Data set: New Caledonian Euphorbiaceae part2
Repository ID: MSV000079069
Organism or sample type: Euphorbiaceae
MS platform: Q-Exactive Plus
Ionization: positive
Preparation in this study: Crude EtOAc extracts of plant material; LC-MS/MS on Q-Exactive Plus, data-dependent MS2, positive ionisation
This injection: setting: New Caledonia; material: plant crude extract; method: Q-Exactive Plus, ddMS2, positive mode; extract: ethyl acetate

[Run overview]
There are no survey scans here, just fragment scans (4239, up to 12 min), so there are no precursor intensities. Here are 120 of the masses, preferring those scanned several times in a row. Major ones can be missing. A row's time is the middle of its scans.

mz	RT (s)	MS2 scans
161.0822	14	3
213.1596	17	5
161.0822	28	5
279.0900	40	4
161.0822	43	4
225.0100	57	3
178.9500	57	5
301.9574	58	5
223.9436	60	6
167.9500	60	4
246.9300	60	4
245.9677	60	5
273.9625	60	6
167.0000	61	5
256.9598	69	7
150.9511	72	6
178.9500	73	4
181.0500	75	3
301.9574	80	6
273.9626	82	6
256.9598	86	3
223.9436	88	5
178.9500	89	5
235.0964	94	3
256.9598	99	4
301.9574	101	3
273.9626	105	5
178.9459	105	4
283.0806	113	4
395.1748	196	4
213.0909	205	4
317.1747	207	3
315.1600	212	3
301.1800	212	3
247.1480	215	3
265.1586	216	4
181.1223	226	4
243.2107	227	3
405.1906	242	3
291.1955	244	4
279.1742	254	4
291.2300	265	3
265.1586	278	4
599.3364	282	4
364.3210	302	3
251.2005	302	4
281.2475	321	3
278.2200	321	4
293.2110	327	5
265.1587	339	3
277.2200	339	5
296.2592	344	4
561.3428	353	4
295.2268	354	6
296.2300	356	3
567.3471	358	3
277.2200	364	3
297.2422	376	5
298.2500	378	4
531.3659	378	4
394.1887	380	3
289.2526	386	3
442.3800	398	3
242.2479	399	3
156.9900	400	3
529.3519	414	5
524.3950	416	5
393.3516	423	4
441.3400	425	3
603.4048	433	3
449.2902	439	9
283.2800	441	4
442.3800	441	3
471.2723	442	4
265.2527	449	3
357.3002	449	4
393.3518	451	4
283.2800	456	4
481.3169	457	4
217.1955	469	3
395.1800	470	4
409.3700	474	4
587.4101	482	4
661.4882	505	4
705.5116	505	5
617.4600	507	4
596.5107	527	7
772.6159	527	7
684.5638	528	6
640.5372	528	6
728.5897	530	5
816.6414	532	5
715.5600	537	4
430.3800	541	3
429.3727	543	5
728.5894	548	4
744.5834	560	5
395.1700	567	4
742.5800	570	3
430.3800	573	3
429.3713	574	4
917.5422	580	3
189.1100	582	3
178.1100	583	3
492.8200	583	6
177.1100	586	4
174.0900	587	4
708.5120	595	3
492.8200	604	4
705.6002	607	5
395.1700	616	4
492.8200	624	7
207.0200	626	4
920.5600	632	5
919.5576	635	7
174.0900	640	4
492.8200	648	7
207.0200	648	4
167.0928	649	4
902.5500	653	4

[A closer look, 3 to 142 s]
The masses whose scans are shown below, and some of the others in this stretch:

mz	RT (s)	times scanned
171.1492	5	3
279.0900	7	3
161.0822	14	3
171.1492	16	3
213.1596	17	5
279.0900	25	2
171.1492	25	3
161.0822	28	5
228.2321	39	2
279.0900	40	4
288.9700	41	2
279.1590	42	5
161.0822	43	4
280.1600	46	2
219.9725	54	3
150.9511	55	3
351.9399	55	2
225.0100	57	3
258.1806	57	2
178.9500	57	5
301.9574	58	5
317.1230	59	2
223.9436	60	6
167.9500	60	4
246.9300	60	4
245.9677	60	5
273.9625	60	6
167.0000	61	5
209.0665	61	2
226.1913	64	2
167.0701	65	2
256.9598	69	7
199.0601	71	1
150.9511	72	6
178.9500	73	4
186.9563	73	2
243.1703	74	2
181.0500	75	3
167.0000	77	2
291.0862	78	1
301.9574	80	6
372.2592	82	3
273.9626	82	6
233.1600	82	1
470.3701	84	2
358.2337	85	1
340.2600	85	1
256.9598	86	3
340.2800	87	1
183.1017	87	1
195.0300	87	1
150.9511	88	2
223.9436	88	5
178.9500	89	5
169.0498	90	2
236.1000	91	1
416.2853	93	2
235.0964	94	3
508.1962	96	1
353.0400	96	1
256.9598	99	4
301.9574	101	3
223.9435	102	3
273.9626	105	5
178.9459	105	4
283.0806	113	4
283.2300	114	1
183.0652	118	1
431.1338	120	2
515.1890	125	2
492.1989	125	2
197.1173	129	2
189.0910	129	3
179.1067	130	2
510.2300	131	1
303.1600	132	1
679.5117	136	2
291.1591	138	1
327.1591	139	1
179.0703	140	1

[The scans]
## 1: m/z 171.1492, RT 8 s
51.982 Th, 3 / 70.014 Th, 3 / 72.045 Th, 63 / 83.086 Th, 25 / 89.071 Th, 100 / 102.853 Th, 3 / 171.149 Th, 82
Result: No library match. No formula scored well. By mass alone: 89.071 C3H9N2O+, 83.086 C6H11+.

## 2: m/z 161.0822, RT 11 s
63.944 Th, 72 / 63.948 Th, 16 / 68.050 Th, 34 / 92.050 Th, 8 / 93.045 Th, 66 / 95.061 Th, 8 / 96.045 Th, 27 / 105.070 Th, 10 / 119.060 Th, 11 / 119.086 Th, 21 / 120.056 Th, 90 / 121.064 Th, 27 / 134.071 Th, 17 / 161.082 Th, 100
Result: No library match. No formula scored well. By mass alone: 134.071 C7H8N3+, 120.056 C6H6N3+, 119.086 C9H11+, 119.060 C7H7N2+, 105.070 C8H9+, 96.045 C5H6NO+, 93.045 C5H5N2+, 92.050 C6H6N+.

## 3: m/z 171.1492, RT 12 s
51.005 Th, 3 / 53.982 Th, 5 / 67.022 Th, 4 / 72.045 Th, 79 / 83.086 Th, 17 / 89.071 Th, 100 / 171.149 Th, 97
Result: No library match. No formula scored well. By mass alone: 89.071 C3H9N2O+, 83.086 C6H11+.

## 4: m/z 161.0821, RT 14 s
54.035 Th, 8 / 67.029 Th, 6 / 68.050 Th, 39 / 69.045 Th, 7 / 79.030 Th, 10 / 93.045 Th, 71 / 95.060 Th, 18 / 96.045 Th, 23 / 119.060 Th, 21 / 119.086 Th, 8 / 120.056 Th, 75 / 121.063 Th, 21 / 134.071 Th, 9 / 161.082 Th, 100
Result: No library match. No formula scored well. By mass alone: 134.071 C7H8N3+, 120.056 C6H6N3+, 119.086 C9H11+, 119.060 C7H7N2+, 96.045 C5H6NO+, 93.045 C5H5N2+, 79.030 C4H3N2+, 69.045 C3H5N2+, 67.029 C3H3N2+.

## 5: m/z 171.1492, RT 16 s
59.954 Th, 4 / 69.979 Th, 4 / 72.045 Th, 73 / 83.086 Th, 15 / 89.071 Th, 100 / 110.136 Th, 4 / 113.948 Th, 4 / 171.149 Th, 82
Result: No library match. No formula scored well. By mass alone: 89.071 C3H9N2O+, 83.086 C6H11+.

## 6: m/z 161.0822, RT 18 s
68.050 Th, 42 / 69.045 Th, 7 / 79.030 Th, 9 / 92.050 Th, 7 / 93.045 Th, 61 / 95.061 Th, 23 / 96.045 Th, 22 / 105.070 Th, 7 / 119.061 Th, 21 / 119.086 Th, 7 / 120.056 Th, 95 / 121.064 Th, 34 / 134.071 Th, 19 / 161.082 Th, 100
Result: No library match. No formula scored well. By mass alone: 134.071 C7H8N3+, 120.056 C6H6N3+, 119.086 C9H11+, 119.061 C7H7N2+, 105.070 C8H9+, 96.045 C5H6NO+, 93.045 C5H5N2+, 92.050 C6H6N+, 79.030 C4H3N2+.

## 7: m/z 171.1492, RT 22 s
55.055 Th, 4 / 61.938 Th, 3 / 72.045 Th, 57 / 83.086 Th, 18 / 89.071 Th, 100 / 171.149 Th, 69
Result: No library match. No formula scored well. By mass alone: 89.071 C3H9N2O+, 83.086 C6H11+, 72.045 C3H6NO+.

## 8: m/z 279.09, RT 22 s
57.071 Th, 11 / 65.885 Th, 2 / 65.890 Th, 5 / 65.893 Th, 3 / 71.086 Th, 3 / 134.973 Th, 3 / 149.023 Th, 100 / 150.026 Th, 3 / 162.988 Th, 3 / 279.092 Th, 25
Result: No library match. No formula scored well.

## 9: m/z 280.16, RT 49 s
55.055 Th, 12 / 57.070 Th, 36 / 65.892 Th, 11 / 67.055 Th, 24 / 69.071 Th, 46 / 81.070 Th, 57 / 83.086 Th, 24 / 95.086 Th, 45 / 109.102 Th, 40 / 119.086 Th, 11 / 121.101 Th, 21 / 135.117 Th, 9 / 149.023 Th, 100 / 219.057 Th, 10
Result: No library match. No formula scored well. By mass alone: 83.086 C6H11+, 81.070 C6H9+, 67.055 C5H7+.

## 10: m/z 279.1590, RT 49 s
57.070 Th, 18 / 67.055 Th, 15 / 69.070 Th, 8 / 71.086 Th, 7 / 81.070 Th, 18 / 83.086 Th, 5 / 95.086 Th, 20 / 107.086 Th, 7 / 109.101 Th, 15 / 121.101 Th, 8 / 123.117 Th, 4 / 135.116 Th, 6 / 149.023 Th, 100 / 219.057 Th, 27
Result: Tentative: Dibutyl phthalate (C16H22O4, [M+H]+), CCCCOC(=O)c1ccccc1C(=O)OCCCC, or a close isomer. (Benzenoids / Benzene and substituted derivatives).
Peak formulas, by exact mass:
67.055: C5H7+
69.070: C5H9+
81.070: C6H9+
95.086: C7H11+
109.101: C8H13+
149.023: C8H5O3+

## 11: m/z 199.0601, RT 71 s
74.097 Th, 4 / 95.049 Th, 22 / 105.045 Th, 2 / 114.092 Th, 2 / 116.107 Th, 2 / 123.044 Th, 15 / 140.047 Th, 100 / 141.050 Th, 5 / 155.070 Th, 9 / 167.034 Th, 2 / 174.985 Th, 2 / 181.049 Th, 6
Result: [M+H]+, C9H10O5, COc1cc(C(=O)O)cc(OC)c1O, Syringic acid [level 2].
Peak formulas, by exact mass:
95.049: C6H7O+
123.044: C7H7O2+ (loss of C2H4O3)
140.047: C7H8O3+•
155.070: C8H11O3+ (loss of CO2)
167.034: C8H7O4+ (loss of CH4O)
181.049: C9H9O4+ (loss of H2O)

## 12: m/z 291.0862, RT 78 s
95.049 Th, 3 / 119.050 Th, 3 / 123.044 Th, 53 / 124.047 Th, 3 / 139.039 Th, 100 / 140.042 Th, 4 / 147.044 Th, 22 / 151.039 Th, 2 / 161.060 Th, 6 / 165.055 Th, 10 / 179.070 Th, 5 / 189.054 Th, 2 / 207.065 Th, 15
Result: epicatechin, C15H14O6, [M+H]+, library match (level 2). SMILES Oc1cc(O)c2c(c1)OC(c1ccc(O)c(O)c1)C(O)C2 The spectrum does not separate it from 3`,4,4`,5,7-Pentahydroxyflavan (Oc1cc(O)c2c(c1)OC(c1ccc(O)c(O)c1)CC2O). Belongs to Phenylpropanoids and polyketides / Flavonoids.
Peak formulas, by exact mass:
95.049: C6H7O+
119.050: C8H7O+
123.044: C7H7O2+
139.039: C7H7O3+
147.044: C9H7O2+
151.039: C8H7O3+
161.060: C10H9O2+
165.055: C9H9O3+
179.070: C10H11O3+
189.054: C11H9O3+
207.065: C11H11O4+ (loss of C4H4O2)

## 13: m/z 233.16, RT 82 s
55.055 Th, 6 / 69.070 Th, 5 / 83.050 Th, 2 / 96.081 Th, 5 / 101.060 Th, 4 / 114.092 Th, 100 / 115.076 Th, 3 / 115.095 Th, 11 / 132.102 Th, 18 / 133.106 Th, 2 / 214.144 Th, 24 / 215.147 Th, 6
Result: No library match. No formula scored well. By mass alone: 132.102 C6H14NO2+, 114.092 C6H12NO+, 96.081 C6H10N+.

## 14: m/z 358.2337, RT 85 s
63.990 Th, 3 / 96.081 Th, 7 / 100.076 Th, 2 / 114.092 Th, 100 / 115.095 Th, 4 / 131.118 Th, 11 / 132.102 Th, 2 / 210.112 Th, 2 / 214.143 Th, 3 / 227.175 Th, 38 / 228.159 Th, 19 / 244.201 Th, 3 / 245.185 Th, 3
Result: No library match. No formula scored well. By mass alone: 131.118 C6H15N2O+, 114.092 C6H12NO+, 96.081 C6H10N+.

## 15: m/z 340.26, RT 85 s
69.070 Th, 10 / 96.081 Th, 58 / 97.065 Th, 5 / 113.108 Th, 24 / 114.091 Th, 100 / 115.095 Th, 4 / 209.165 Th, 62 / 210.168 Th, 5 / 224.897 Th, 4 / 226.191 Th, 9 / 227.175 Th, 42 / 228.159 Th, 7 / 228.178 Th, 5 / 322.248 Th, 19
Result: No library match. No formula scored well. By mass alone: 114.091 C6H12NO+, 113.108 C6H13N2+, 96.081 C6H10N+, 69.070 C5H9+.

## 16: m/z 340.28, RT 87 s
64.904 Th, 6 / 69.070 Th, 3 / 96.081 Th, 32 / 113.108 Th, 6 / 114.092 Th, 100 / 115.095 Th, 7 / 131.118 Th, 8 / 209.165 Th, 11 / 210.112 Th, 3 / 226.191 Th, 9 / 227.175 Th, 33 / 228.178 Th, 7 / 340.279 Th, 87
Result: Best ion formula, uncertain: C18H35N4O2+. What was isolated is the M+1 isotope of that ion.

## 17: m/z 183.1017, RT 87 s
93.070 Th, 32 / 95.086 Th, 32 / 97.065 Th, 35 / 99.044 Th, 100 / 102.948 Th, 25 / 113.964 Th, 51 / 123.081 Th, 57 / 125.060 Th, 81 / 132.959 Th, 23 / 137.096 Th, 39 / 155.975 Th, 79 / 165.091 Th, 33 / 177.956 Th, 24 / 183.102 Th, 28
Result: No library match. No formula scored well. By mass alone: 137.096 C9H13O+, 125.060 C7H9O2+, 123.081 C8H11O+, 99.044 C5H7O2+, 97.065 C6H9O+, 95.086 C7H11+, 93.070 C7H9+.

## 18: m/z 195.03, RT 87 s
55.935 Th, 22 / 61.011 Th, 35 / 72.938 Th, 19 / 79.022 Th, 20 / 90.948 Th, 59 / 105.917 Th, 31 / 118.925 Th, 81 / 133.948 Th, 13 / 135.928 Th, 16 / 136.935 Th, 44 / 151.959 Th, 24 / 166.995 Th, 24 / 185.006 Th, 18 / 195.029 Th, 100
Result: Reads as inorganic or metal-containing ion.

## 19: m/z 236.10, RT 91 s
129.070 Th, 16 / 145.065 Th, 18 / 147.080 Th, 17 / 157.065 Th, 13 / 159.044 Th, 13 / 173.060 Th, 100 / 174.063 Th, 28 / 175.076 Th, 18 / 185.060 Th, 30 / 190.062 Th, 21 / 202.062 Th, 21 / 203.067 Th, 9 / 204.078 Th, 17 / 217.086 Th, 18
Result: The ion is C13H15O4+. What was isolated is the M+1 isotope of that ion.

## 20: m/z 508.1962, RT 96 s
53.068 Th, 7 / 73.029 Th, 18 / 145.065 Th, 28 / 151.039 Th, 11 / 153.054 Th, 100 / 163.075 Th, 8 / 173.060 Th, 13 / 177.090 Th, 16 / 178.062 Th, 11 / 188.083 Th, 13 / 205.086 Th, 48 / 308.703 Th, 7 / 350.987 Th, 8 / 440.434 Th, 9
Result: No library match. No formula scored well. By mass alone: 153.054 C8H9O3+, 73.029 C3H5O2+.

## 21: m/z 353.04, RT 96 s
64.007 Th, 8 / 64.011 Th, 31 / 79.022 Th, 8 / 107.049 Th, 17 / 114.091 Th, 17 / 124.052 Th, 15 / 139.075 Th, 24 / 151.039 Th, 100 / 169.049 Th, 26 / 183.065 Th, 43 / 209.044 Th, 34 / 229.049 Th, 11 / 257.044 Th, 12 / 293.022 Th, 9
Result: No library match. No formula scored well. By mass alone: 114.091 C6H12NO+, 107.049 C7H7O+.

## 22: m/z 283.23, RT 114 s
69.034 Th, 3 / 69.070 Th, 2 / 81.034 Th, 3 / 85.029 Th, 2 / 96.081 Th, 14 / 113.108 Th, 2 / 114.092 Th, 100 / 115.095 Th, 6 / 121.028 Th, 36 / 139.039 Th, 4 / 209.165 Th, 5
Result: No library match. No formula scored well.

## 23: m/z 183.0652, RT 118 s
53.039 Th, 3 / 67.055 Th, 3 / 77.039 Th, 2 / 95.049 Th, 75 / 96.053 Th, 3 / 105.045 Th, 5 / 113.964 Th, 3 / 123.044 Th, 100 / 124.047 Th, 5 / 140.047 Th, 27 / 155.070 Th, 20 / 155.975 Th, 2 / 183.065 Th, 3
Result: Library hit: Syringaldehyde; C9H10O4; [M+H]+; COc1cc(C=O)cc(OC)c1O. Compound class: Benzenoids / Phenols.
Peak formulas, by exact mass:
53.039: C4H5+
67.055: C5H7+
77.039: C6H5+ phenyl
95.049: C6H7O+ (loss of C3H4O3)
123.044: C7H7O2+ (loss of C2H4O2)
140.047: C7H8O3+•
155.070: C8H11O3+ (loss of CO)
183.065: C9H11O4+ (precursor)

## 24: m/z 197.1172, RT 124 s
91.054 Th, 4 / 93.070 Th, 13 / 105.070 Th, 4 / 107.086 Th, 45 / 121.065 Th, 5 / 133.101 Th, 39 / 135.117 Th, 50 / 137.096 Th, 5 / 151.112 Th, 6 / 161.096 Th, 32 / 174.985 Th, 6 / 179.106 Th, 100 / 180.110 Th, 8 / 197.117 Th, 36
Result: Neutral formula C11H16O3 ([M+H]+); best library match Loliolide, SMILES CC1(C)CC(O)CC2(C)OC(=O)C=C12. A positional isomer or stereoisomer could give the same spectrum.
Peak formulas, by exact mass:
91.054: C7H7+
93.070: C7H9+
105.070: C8H9+ (loss of C3H8O3)
107.086: C8H11+ (loss of C3H6O3)
121.065: C8H9O+ (loss of C3H8O2)
137.096: C9H13O+ (loss of C2H4O2)
151.112: C10H15O+ (loss of CH2O2)
161.096: C11H13O+ (loss of 2 H2O)
179.106: C11H15O2+ (loss of H2O)
197.117: C11H17O3+ (precursor)

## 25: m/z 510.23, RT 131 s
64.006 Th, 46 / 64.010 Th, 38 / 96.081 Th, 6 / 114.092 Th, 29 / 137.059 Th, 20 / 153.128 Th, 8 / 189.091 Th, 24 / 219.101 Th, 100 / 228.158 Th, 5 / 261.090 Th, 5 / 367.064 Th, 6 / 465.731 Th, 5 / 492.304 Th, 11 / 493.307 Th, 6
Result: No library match. No formula scored well. By mass alone: 153.128 C10H17O+, 114.092 C6H12NO+, 96.081 C6H10N+.

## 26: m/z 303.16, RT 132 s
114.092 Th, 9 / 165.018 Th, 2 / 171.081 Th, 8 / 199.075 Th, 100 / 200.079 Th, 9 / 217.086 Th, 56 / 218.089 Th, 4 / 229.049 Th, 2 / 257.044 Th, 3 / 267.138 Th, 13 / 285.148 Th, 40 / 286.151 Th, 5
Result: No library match. No formula scored well. By mass alone: 114.092 C6H12NO+.

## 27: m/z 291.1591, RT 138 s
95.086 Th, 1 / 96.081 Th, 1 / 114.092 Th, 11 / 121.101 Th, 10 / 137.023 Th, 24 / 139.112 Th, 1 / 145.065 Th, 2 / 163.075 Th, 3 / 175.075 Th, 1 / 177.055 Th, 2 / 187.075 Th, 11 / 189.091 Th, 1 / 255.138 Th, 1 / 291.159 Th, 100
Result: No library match. No formula scored well. By mass alone: 139.112 C9H15O+, 114.092 C6H12NO+, 96.081 C6H10N+, 95.086 C7H11+.

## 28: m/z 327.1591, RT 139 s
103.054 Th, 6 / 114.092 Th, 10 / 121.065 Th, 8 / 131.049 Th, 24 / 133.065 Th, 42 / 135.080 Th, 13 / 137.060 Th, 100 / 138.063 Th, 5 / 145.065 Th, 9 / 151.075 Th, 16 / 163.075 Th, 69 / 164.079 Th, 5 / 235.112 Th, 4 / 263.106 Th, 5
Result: [M+H-2H2O]+, C20H26O6, COc1cc(CC(CO)C(CO)Cc2ccc(O)c(OC)c2)ccc1O, Secoisolariciresinol [level 2]. Compound class: Dibenzylbutane lignans.
Peak formulas, by exact mass:
103.054: C8H7+
121.065: C8H9O+
131.049: C9H7O+
133.065: C9H9O+
135.080: C9H11O+
137.060: C8H9O2+ (piece *Cc1ccc(O)c(OC)c1)
145.065: C10H9O+
151.075: C9H11O2+
163.075: C10H11O2+
235.112: C17H15O+ (loss of C3H8O3)
263.106: C18H15O2+

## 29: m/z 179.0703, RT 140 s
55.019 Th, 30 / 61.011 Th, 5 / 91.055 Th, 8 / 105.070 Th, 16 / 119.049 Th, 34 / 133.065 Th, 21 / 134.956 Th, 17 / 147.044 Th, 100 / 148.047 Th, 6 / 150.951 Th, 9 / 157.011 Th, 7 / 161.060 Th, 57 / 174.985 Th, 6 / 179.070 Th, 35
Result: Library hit: Coniferyl aldehyde; C10H10O3; [M+H]+; COc1cc(C=CC=O)ccc1O.
Peak formulas, by exact mass:
55.019: C3H3O+
91.055: C7H7+ benzyl/tropylium
105.070: C8H9+ (loss of C2H2O3)
119.049: C8H7O+ (loss of C2H4O2)
133.065: C9H9O+ (loss of CH2O2)
147.044: C9H7O2+ coumaroyl acylium
161.060: C10H9O2+ (loss of H2O)
179.070: C10H11O3+ (precursor)

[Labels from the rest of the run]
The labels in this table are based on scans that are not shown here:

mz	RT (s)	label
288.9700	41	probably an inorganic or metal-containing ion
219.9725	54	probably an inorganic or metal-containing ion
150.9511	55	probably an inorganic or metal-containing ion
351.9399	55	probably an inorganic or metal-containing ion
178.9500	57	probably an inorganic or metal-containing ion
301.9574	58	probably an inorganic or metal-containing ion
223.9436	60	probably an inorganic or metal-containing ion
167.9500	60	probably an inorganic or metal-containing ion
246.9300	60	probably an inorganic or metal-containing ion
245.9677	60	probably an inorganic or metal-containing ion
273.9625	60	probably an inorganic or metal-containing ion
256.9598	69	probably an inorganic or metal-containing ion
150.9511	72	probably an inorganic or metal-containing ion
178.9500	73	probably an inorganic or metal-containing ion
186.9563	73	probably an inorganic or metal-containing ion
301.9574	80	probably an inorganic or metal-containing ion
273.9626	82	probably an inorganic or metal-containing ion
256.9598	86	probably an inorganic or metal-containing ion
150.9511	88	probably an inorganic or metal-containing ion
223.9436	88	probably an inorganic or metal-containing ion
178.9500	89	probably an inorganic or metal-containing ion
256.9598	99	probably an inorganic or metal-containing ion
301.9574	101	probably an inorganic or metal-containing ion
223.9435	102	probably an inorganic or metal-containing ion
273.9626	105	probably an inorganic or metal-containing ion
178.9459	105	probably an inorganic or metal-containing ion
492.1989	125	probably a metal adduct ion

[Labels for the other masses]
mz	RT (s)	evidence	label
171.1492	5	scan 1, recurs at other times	unassigned (perhaps background, or a peak's tail)
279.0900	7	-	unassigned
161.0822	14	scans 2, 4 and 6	unassigned
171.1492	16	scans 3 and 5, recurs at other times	unassigned (perhaps background, or a peak's tail)
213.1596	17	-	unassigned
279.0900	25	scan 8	unassigned
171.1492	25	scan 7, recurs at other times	unassigned (perhaps background, or a peak's tail)
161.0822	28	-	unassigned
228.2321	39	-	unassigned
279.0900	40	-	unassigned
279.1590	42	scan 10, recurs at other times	tentatively Dibutyl phthalate or an isomer, C16H22O4 [M+H]+, usually a lab contaminant (perhaps background, or a peak's tail)
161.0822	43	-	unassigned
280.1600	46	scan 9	unassigned
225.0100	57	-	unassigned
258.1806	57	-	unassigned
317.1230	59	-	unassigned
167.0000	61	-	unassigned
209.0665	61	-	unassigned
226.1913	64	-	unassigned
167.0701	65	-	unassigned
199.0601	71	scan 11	putatively Syringic acid, C9H10O5 [M+H]+
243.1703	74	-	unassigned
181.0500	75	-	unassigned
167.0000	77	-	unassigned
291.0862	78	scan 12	putatively epicatechin or an isomer, C15H14O6 [M+H]+
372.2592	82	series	probably a PEG-type polymer or detergent, in a series 44.026 Da apart in neutral mass
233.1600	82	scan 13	unassigned
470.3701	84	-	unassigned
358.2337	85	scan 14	unassigned
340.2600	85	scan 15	unassigned
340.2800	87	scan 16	perhaps an isotope peak of C18H35N4O2+
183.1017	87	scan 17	unassigned
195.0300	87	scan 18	probably an inorganic or metal-containing ion
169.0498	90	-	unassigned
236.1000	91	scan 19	perhaps an isotope peak of C13H15O4+
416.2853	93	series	probably a PEG-type polymer or detergent, in a series 44.026 Da apart in neutral mass
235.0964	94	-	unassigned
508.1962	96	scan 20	unassigned
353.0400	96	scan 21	unassigned
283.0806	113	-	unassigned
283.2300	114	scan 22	unassigned
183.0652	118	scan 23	putatively Syringaldehyde, C9H10O4 [M+H]+
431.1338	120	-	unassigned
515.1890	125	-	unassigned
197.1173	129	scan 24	putatively Loliolide, C11H16O3 [M+H]+
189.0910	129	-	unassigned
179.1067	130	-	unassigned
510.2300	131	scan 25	unassigned
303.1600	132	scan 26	unassigned
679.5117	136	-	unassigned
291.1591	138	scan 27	unassigned
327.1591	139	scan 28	putatively Secoisolariciresinol, C20H26O6 [M+H-2H2O]+
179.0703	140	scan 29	putatively Coniferyl aldehyde, C10H10O3 [M+H]+